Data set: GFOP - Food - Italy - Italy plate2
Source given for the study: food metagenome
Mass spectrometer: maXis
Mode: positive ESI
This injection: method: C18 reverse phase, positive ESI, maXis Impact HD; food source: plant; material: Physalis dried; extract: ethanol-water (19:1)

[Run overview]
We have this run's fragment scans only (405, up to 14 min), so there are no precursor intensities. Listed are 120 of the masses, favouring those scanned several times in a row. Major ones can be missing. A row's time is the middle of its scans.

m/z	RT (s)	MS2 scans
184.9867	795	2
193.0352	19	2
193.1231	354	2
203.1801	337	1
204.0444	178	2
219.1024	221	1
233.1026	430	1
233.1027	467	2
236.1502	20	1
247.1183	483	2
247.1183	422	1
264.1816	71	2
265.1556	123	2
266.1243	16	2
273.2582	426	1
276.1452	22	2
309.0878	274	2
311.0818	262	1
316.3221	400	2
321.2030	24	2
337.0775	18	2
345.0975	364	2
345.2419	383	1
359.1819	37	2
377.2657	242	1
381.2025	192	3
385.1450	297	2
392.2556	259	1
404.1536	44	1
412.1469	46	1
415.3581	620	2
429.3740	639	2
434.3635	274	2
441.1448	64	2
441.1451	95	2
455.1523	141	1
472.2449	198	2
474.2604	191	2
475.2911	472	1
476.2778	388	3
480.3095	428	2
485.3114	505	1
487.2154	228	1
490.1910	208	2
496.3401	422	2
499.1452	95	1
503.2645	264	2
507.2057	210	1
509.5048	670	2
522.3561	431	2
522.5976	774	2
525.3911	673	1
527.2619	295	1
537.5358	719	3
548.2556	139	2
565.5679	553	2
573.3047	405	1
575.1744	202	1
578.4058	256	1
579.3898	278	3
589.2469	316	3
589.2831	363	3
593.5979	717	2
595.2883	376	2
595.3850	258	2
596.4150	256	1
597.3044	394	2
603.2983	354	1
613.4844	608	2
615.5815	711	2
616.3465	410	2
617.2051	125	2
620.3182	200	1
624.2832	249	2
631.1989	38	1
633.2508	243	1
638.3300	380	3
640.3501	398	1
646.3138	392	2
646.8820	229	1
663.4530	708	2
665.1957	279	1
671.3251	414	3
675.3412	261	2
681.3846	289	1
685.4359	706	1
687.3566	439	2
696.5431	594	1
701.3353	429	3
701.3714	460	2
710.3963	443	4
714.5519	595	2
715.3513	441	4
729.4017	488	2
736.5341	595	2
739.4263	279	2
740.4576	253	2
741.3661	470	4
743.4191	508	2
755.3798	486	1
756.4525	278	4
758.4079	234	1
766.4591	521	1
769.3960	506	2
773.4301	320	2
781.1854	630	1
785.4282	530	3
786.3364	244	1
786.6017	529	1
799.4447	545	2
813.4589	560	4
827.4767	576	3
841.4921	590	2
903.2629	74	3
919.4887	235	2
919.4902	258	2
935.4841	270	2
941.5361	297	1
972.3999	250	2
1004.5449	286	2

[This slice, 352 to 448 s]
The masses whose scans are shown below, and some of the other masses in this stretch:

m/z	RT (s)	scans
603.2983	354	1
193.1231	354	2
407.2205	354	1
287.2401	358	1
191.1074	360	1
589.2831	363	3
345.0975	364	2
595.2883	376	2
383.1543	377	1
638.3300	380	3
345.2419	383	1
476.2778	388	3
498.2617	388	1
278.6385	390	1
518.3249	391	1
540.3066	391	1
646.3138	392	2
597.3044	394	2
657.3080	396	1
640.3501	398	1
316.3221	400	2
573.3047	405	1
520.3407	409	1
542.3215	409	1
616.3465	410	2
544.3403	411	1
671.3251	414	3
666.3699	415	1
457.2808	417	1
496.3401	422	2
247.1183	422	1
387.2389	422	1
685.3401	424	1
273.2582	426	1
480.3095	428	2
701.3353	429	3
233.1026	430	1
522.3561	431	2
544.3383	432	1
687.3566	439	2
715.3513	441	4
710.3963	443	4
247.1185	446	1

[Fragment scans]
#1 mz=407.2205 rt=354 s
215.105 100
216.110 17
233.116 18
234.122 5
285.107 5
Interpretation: Tentatively Senkyunolide A, CCCCC1OC(=O)C2=C1CCC=C2 (C12H16O2, [2M+Na]+). This ion alone may not settle the call.
Peaks:
233.116 = C12H18NaO3+ loss of C12H14O
215.105 = C12H16NaO2+ loss of C12H16O2

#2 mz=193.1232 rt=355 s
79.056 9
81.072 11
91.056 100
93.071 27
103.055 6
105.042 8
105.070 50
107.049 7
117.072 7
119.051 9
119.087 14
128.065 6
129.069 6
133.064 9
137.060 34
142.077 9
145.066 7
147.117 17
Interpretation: Appears at about the same time as scan 1, and the two masses fit one molecule, C12H16O2, as [2M+Na]+ there and [M+H]+ here. Tentatively Senkyunolide A, CCCCC1OC(=O)C2=C1CCC=C2 (C12H16O2, [M+H]+).
Structure candidates for C12H16O2 [M+H]+, most likely first:
Senkyunolide A, CCCCC1OC(=O)C2=C1CCC=C2: 0.56
3-butan-2-yl-4,5-dihydro-3H-2-benzofuran-1-one, CCC(C)C1OC(=O)C2=C1CCC=C2: 0.05
not listed: 0.39
Peaks:
147.117 = C11H15+ loss of CH2O2
145.066 = C10H9O+
137.060 = C8H9O2+ loss of C4H8
119.087 = C9H11+ loss of C3H6O2
119.051 = C8H7O+ loss of C4H10O
107.049 = C7H7O+ loss of C5H10O
105.070 = C8H9+ loss of C4H8O2
103.055 = C8H7+ loss of C4H10O2
93.071 = C7H9+ loss of C5H8O2
91.056 = C7H7+ loss of C5H10O2

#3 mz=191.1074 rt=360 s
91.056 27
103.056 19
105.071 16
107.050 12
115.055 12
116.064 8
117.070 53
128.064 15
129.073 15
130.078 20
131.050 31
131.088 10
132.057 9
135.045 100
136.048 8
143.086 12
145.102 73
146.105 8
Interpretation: Ion formula C12H15O2+; adduct and structure open.
Peaks:
145.102 = C11H13+ loss of CH2O2
143.086 = C11H11+ loss of CH4O2
135.045 = C8H7O2+ loss of C4H8
131.050 = C9H7O+ loss of C3H8O
130.078 = C10H10+•
117.070 = C9H9+ loss of C3H6O2
115.055 = C9H7+ loss of C3H8O2
107.050 = C7H7O+ loss of C5H8O
105.071 = C8H9+ loss of C4H6O2

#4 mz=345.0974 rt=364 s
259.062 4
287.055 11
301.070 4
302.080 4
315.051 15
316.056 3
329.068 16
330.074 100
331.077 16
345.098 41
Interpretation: Tentatively Pachypodol, COc1cc(O)c2c(=O)c(OC)c(-c3ccc(O)c(OC)c3)oc2c1 (C18H16O7, [M+H]+).
Structure candidates for C18H16O7 [M+H]+, most likely first:
Pachypodol, COc1cc(O)c2c(=O)c(OC)c(-c3ccc(O)c(OC)c3)oc2c1: 0.50
Ayanin, COc1cc(O)c2c(=O)c(OC)c(-c3ccc(OC)c(O)c3)oc2c1: 0.11
not listed: 0.39
Peaks:
345.098 = C18H17O7+ precursor
330.074 = C17H14O7+•
329.068 = C17H13O7+ loss of CH4
315.051 = C16H11O7+ loss of C2H6
287.055 = C15H11O6+ loss of C3H6O

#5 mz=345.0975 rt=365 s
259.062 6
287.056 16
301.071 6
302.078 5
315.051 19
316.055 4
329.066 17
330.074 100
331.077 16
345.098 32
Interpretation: Tentatively Pachypodol, COc1cc(O)c2c(=O)c(OC)c(-c3ccc(O)c(OC)c3)oc2c1 (C18H16O7, [M+H]+). Likely class: Flavonoids.
Structure candidates for C18H16O7 [M+H]+, most likely first:
Pachypodol, COc1cc(O)c2c(=O)c(OC)c(-c3ccc(O)c(OC)c3)oc2c1: 0.50
Ayanin, COc1cc(O)c2c(=O)c(OC)c(-c3ccc(OC)c(O)c3)oc2c1: 0.11
not listed: 0.39
Peaks:
345.098 = C18H17O7+ precursor
330.074 = C17H14O7+•
329.066 = C17H13O7+ loss of CH4
315.051 = C16H11O7+ loss of C2H6
287.056 = C15H11O6+ loss of C3H6O
259.062 = C14H11O5+ loss of C4H6O2

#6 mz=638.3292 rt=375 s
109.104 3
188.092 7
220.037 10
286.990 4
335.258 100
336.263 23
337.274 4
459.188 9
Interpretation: Ion formula probably C29H53NO12P+. A better scan would help confirm this.

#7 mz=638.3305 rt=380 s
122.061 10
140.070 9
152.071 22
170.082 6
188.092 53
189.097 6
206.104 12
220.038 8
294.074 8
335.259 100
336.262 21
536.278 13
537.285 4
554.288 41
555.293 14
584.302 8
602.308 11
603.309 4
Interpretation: [M+H]+ of C29H52NO12P; a weak lead is Hexosyl LPE 18:3, CCC=CCC=CCC=CCCCCCCCC(=O)OC(CO)COP(=O)(O)OCCNC1OC(CO)C(O)C(O)C1O or something close to it.
Structure candidates for C29H52NO12P [M+H]+, most likely first:
Hexosyl LPE 18:3, CCC=CCC=CCC=CCCCCCCCC(=O)OC(CO)COP(=O)(O)OCCNC1OC(CO)C(O)C(O)C1O: 0.19
CCC=CCC=CCC=CCCCCCCCC(=O)OCC(O)COP(=O)(O)OCCNCC1(O)OCC(O)C(O)C1O (in silico): 0.07
CCC=CCC=CCC=CCCCCCCCC(=O)OC(CO)COP(=O)(O)OCCNCC1(O)OCC(O)C(O)C1O (in silico): 0.04
not listed: 0.70
Peaks:
584.302 = C29H47NO9P+ loss of 3 H2O
537.285 = C25H46O10P+ loss of C4H7NO2
335.259 = C21H35O3+
294.074 = C10H17NO7P+
220.038 = C7H11NO5P+
206.104 = C8H16NO5+
188.092 = C8H14NO4+
170.082 = C8H12NO3+
152.071 = C8H10NO2+
122.061 = C7H8NO+

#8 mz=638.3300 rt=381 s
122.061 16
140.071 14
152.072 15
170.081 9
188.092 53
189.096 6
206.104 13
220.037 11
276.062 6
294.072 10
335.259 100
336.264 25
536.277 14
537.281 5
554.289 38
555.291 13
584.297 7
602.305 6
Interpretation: [M+H]+ of C29H52NO12P; a weak lead is Hexosyl LPE 18:3, CCC=CCC=CCC=CCCCCCCCC(=O)OC(CO)COP(=O)(O)OCCNC1OC(CO)C(O)C(O)C1O or something close to it.
Structure candidates for C29H52NO12P [M+H]+, most likely first:
Hexosyl LPE 18:3, CCC=CCC=CCC=CCCCCCCCC(=O)OC(CO)COP(=O)(O)OCCNC1OC(CO)C(O)C(O)C1O: 0.19
CCC=CCC=CCC=CCCCCCCCC(=O)OCC(O)COP(=O)(O)OCCNCC1(O)OCC(O)C(O)C1O (in silico): 0.07
CCC=CCC=CCC=CCCCCCCCC(=O)OC(CO)COP(=O)(O)OCCNCC1(O)OCC(O)C(O)C1O (in silico): 0.04
not listed: 0.70
Peaks:
554.289 = C28H45NO8P+
536.277 = C25H45O10P+•
335.259 = C21H35O3+
220.037 = C7H11NO5P+
206.104 = C8H16NO5+
188.092 = C8H14NO4+
170.081 = C8H12NO3+
152.072 = C8H10NO2+
140.071 = C7H10NO2+
122.061 = C7H8NO+

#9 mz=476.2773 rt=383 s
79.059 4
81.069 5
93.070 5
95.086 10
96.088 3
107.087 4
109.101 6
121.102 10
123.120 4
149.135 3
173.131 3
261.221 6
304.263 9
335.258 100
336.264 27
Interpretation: Lipid: LPE 18:3 (C23H42NO7P, [M+H]+). The chain is known only by its carbons and double bonds.
Peaks:
335.258 = C21H35O3+ loss of C2H8NO4P
121.102 = C9H13+
109.101 = C8H13+
95.086 = C7H11+
93.070 = C7H9+

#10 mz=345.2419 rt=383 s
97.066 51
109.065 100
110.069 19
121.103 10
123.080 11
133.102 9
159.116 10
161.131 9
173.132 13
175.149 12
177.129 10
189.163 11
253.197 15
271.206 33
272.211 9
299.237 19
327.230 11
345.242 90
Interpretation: Tentative: Testosterone propionate (C22H32O3, [M+H]+), CCC(=O)OC1CCC2C3CC=C4CC(=O)CCC4(C)C3CCC12C, or a close isomer.
Peaks:
345.242 = C22H33O3+ precursor
271.206 = C19H27O+ loss of C3H6O2
253.197 = C19H25+ loss of C3H8O3
177.129 = C12H17O+ loss of C10H16O2
175.149 = C13H19+ loss of C9H14O3
133.102 = C10H13+
121.103 = C9H13+
109.065 = C7H9O+
97.066 = C6H9O+

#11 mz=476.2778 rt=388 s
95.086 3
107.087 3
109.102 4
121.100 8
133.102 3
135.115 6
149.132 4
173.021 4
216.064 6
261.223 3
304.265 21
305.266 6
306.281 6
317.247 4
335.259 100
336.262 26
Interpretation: Fragments are those of a lysophosphatidylethanolamine. Mass fits LPE 18:3, C23H42NO7P, as [M+H]+.
Peaks:
335.259 = C21H35O3+ loss of C2H8NO4P
306.281 = C20H36NO+ loss of C3H7O6P
304.265 = C20H34NO+ loss of C3H9O6P
216.064 = C5H15NO6P+

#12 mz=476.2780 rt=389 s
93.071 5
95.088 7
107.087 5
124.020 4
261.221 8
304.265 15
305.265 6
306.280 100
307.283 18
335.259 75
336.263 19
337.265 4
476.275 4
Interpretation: Fragments are those of a lysophosphatidylethanolamine. Mass fits LPE 18:3, C23H42NO7P, as [M+H]+.
Peaks:
476.275 = C23H43NO7P+ precursor
335.259 = C21H35O3+ loss of C2H8NO4P
306.280 = C20H36NO+ loss of C3H7O6P
304.265 = C20H34NO+ loss of C3H9O6P
107.087 = C8H11+
93.071 = C7H9+

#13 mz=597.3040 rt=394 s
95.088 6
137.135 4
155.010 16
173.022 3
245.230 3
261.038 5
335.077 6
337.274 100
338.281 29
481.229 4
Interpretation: Tentatively the lipid LPI 18:2 (C27H49O12P, [M+H]+).
Peaks:
337.274 = C21H37O3+
335.077 = C9H20O11P+
261.038 = C6H14O9P+

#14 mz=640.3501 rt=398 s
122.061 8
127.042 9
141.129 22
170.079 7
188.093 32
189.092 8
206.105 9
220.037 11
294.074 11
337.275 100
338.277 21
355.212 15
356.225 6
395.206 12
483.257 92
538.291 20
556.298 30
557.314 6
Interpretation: Ion formula probably C29H55NO12P+. A better scan would help confirm this.

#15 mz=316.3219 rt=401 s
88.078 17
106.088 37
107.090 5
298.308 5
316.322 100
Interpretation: Ion formula C19H42NO2+; adduct and structure open. A better scan would help confirm this.

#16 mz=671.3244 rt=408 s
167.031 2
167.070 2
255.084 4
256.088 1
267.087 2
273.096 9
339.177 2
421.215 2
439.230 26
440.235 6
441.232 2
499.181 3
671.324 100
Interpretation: No confident match or formula.

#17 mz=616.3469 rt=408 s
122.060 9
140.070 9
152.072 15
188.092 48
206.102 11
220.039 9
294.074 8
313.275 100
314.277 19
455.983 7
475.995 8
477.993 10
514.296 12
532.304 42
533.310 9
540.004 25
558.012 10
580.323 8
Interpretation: Likely formula C27H54NO12P ([M+H]+, ion C27H55NO12P+).
Structure candidates for C27H54NO12P [M+H]+, most likely first:
CCCCCCCCCCCCCCCC(=O)OCC(O)COP(=O)(O)OCCNCC1(O)OCC(O)C(O)C1O: 0.41
CCCCCCCCCCCCCCCC(=O)OC(CO)COP(=O)(O)OCCNCC1(O)OCC(O)C(O)C1O: 0.13
not listed: 0.46
Peaks:
514.296 = C26H45NO7P+
313.275 = C19H37O3+
294.074 = C10H17NO7P+
206.102 = C8H16NO5+
188.092 = C8H14NO4+
152.072 = C8H10NO2+
140.070 = C7H10NO2+
122.060 = C7H8NO+

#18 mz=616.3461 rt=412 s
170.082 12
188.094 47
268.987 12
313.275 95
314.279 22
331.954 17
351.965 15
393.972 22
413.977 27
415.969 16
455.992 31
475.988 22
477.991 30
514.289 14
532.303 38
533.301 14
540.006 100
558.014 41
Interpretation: Likely formula C27H54NO12P ([M+H]+, ion C27H55NO12P+). Some main peaks are unassigned, so the spectrum may be mixed.

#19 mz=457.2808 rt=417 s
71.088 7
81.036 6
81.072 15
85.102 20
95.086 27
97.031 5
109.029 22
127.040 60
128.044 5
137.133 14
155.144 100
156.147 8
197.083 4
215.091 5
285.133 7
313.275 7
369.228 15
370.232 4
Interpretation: Ion formula C24H41O8+; adduct and structure open.
Structure candidates for C24H42O9 [M+H-H2O]+, most likely first:
CCCCCCCCCC(=O)OC1C(OC(=O)C(C)C)C(O)OC(CO)C1OC(=O)C(C)C: 0.14
CC(C)CCCCCCC(=O)OC1C(OC(=O)C(C)C)C(O)OC(CO)C1OC(=O)C(C)C: 0.09
not listed: 0.77
Peaks:
369.228 = C20H33O6+ loss of C4H8O2
313.275 = C19H37O3+ loss of C5H4O5
155.144 = C10H19O+
137.133 = C10H17+
127.040 = C6H7O3+
109.029 = C6H5O2+
95.086 = C7H11+
85.102 = C6H13+

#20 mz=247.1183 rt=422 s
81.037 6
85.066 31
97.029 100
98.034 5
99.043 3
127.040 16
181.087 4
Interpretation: Ion formula C11H19O6+; adduct and structure open.
Peaks:
127.040 = C6H7O3+ loss of C5H12O3
97.029 = C5H5O2+ loss of C6H14O4
85.066 = C5H9O+ loss of C6H10O5

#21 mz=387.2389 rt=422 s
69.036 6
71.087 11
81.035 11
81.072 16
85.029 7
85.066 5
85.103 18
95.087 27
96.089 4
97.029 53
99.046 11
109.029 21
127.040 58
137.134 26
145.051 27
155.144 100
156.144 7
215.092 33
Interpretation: Ion formula C20H35O7+; adduct and structure open.
Peaks:
215.092 = C10H15O5+ loss of C10H20O2
155.144 = C10H19O+
145.051 = C6H9O4+
137.134 = C10H17+
127.040 = C6H7O3+
109.029 = C6H5O2+
97.029 = C5H5O2+
85.103 = C6H13+
85.029 = C4H5O2+
71.087 = C5H11+

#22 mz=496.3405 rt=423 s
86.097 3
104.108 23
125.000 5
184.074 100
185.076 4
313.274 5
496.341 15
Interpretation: Fragments are those of a lysophosphatidylcholine. Mass fits LPC 16:0, C24H50NO7P, as [M+H]+.
Peaks:
496.341 = C24H51NO7P+ precursor
313.274 = C19H37O3+ loss of C5H14NO4P
184.074 = C5H15NO4P+
125.000 = C2H6O4P+
104.108 = C5H14NO+

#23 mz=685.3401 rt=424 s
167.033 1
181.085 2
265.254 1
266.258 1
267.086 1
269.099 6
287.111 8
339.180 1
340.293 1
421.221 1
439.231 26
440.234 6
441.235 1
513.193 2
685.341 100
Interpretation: Likely formula C32H54O14 ([M+Na]+, ion C32H54NaO14+).
Peaks:
685.341 = C32H54NaO14+ precursor
439.231 = C21H36NaO8+
421.221 = C21H34NaO7+
287.111 = C11H20NaO7+
267.086 = C11H16NaO6+
265.254 = C18H33O+
181.085 = C8H14NaO3+
167.033 = C6H8NaO4+

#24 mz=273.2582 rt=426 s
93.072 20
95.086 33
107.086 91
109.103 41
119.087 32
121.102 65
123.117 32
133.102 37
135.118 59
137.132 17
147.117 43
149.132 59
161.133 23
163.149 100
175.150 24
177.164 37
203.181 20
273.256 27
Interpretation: Ion formula C20H33+; adduct and structure open.
Peaks:
273.256 = C20H33+ precursor
203.181 = C15H23+ loss of C5H10
177.164 = C13H21+ loss of C7H12
175.150 = C13H19+ loss of C7H14
163.149 = C12H19+ loss of C8H14
161.133 = C12H17+ loss of C8H16
147.117 = C11H15+ loss of C9H18
135.118 = C10H15+ loss of C10H18
133.102 = C10H13+ loss of C10H20
123.117 = C9H15+ loss of C11H18
121.102 = C9H13+ loss of C11H20
119.087 = C9H11+ loss of C11H22
107.086 = C8H11+ loss of C12H22
95.086 = C7H11+ loss of C13H22

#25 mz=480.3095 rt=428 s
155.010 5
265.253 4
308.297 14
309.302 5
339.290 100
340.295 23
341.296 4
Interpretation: Lipid: LPE 18:1 (C23H46NO7P, [M+H]+).
Peaks:
339.290 = C21H39O3+ loss of C2H8NO4P
308.297 = C20H38NO+ loss of C3H9O6P
265.253 = C18H33O+
155.010 = C3H8O5P+

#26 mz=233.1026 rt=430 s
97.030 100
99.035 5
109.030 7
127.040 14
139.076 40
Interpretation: Candidate ion formulas, none certain: C10H17O6+, score 0.76. If right, neutral C10H16O6, [M+H]+. Assuming C10H17O6+: fragments: 139.076 C8H11O2+, 127.040 C6H7O3+, 97.030 C5H5O2+.

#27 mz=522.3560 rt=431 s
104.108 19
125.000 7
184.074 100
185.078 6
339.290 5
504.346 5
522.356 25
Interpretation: [M+H]+ of LPC 18:1, C26H52NO7P (rule-based lipid annotation).
Peaks:
522.356 = C26H53NO7P+ precursor
504.346 = C26H51NO6P+ loss of H2O
339.290 = C21H39O3+ loss of C5H14NO4P
184.074 = C5H15NO4P+
125.000 = C2H6O4P+
104.108 = C5H14NO+

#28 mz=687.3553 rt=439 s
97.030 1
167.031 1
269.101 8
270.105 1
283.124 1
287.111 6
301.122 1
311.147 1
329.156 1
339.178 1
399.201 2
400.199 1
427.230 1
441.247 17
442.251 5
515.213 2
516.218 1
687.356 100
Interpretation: Likely formula C32H56O14 ([M+Na]+, ion C32H56NaO14+). A better scan would help confirm this.
Peaks:
687.356 = C32H56NaO14+ precursor
515.213 = C22H36NaO12+ loss of C10H20O2
441.247 = C21H38NaO8+
399.201 = C18H32NaO8+
339.178 = C16H28NaO6+
329.156 = C23H21O2+
311.147 = C14H24NaO6+
287.111 = C11H20NaO7+
269.101 = C11H18NaO6+

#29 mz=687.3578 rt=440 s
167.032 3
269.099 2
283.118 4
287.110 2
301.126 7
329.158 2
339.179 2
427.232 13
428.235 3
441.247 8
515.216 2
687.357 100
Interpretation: Likely formula C32H56O14 ([M+Na]+, ion C32H56NaO14+).
Peaks:
687.357 = C32H56NaO14+ precursor
441.247 = C21H38NaO8+
427.232 = C20H36NaO8+
339.179 = C16H28NaO6+
329.158 = C14H26NaO7+
269.099 = C20H13O+
167.032 = C6H8NaO4+

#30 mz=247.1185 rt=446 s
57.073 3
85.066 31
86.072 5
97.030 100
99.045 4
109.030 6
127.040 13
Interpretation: Mass differences fit C6H10O5 to 85.066. Low-mass fragments fit 127.040 C6H7O3+, 85.066 C5H9O+.

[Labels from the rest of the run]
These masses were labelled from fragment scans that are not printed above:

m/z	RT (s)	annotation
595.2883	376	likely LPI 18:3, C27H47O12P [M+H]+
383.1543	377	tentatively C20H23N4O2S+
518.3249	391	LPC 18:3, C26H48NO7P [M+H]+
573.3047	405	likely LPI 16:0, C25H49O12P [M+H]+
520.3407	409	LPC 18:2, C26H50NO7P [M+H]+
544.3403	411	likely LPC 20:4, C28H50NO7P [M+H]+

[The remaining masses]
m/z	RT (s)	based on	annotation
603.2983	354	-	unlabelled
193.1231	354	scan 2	tentatively Senkyunolide A, C12H16O2 [M+H]+
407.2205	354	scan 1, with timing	probably [2M+Na]+ of the molecule that gives 193.1231 (tentatively Senkyunolide A)
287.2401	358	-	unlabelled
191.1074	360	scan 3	C12H15O2+
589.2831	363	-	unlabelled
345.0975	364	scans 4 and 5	tentatively Pachypodol, C18H16O7 [M+H]+
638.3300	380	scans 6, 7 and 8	tentatively Hexosyl LPE 18:3 or an isomer, C29H52NO12P [M+H]+
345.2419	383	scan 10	tentatively Testosterone propionate or an isomer, C22H32O3 [M+H]+
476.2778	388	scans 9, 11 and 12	LPE 18:3, C23H42NO7P [M+H]+
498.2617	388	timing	probably [M+Na]+ of the molecule that gives 476.2778 (LPE 18:3)
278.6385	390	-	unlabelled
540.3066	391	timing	probably [M+Na]+ of the molecule that gives 518.3249 (LPC 18:3)
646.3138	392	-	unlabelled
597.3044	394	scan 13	tentatively LPI 18:2, C27H49O12P [M+H]+
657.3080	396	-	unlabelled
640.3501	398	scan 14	tentatively C29H55NO12P+
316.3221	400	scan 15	probably C19H42NO2+
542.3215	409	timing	probably [M+Na]+ of the molecule that gives 520.3407 (LPC 18:2)
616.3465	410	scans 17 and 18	probably C27H54NO12P [M+H]+
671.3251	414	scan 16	unlabelled
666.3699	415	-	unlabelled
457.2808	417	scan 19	C24H41O8+
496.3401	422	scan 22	LPC 16:0, C24H50NO7P [M+H]+
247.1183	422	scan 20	C11H19O6+
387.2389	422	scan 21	C20H35O7+
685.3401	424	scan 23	probably C32H54O14 [M+Na]+
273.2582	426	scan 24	C20H33+
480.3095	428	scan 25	LPE 18:1, C23H46NO7P [M+H]+
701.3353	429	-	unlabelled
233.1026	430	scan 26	unlabelled
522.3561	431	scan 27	LPC 18:1, C26H52NO7P [M+H]+
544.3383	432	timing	probably [M+Na]+ of the molecule that gives 522.3561 (LPC 18:1)
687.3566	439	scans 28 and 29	probably C32H56O14 [M+Na]+
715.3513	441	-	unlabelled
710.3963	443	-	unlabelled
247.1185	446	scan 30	unlabelled

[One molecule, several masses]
- At 354 s, 2 masses probably come from one molecule, tentatively Senkyunolide A (C12H16O2): 193.1231 [M+H]+ and 407.2205 [2M+Na]+.
- At 388 s, 2 masses probably come from one molecule, LPE 18:3 (C23H42NO7P): 476.2778 [M+H]+ and 498.2617 [M+Na]+.
- At 391 s, 2 masses probably come from one molecule, LPC 18:3 (C26H48NO7P): 518.3249 [M+H]+ and 540.3066 [M+Na]+.
- At 409 s, 2 masses probably come from one molecule, LPC 18:2 (C26H50NO7P): 520.3407 [M+H]+ and 542.3215 [M+Na]+.
- At 431 s, 2 masses probably come from one molecule, LPC 18:1 (C26H52NO7P): 522.3561 [M+H]+ and 544.3383 [M+Na]+.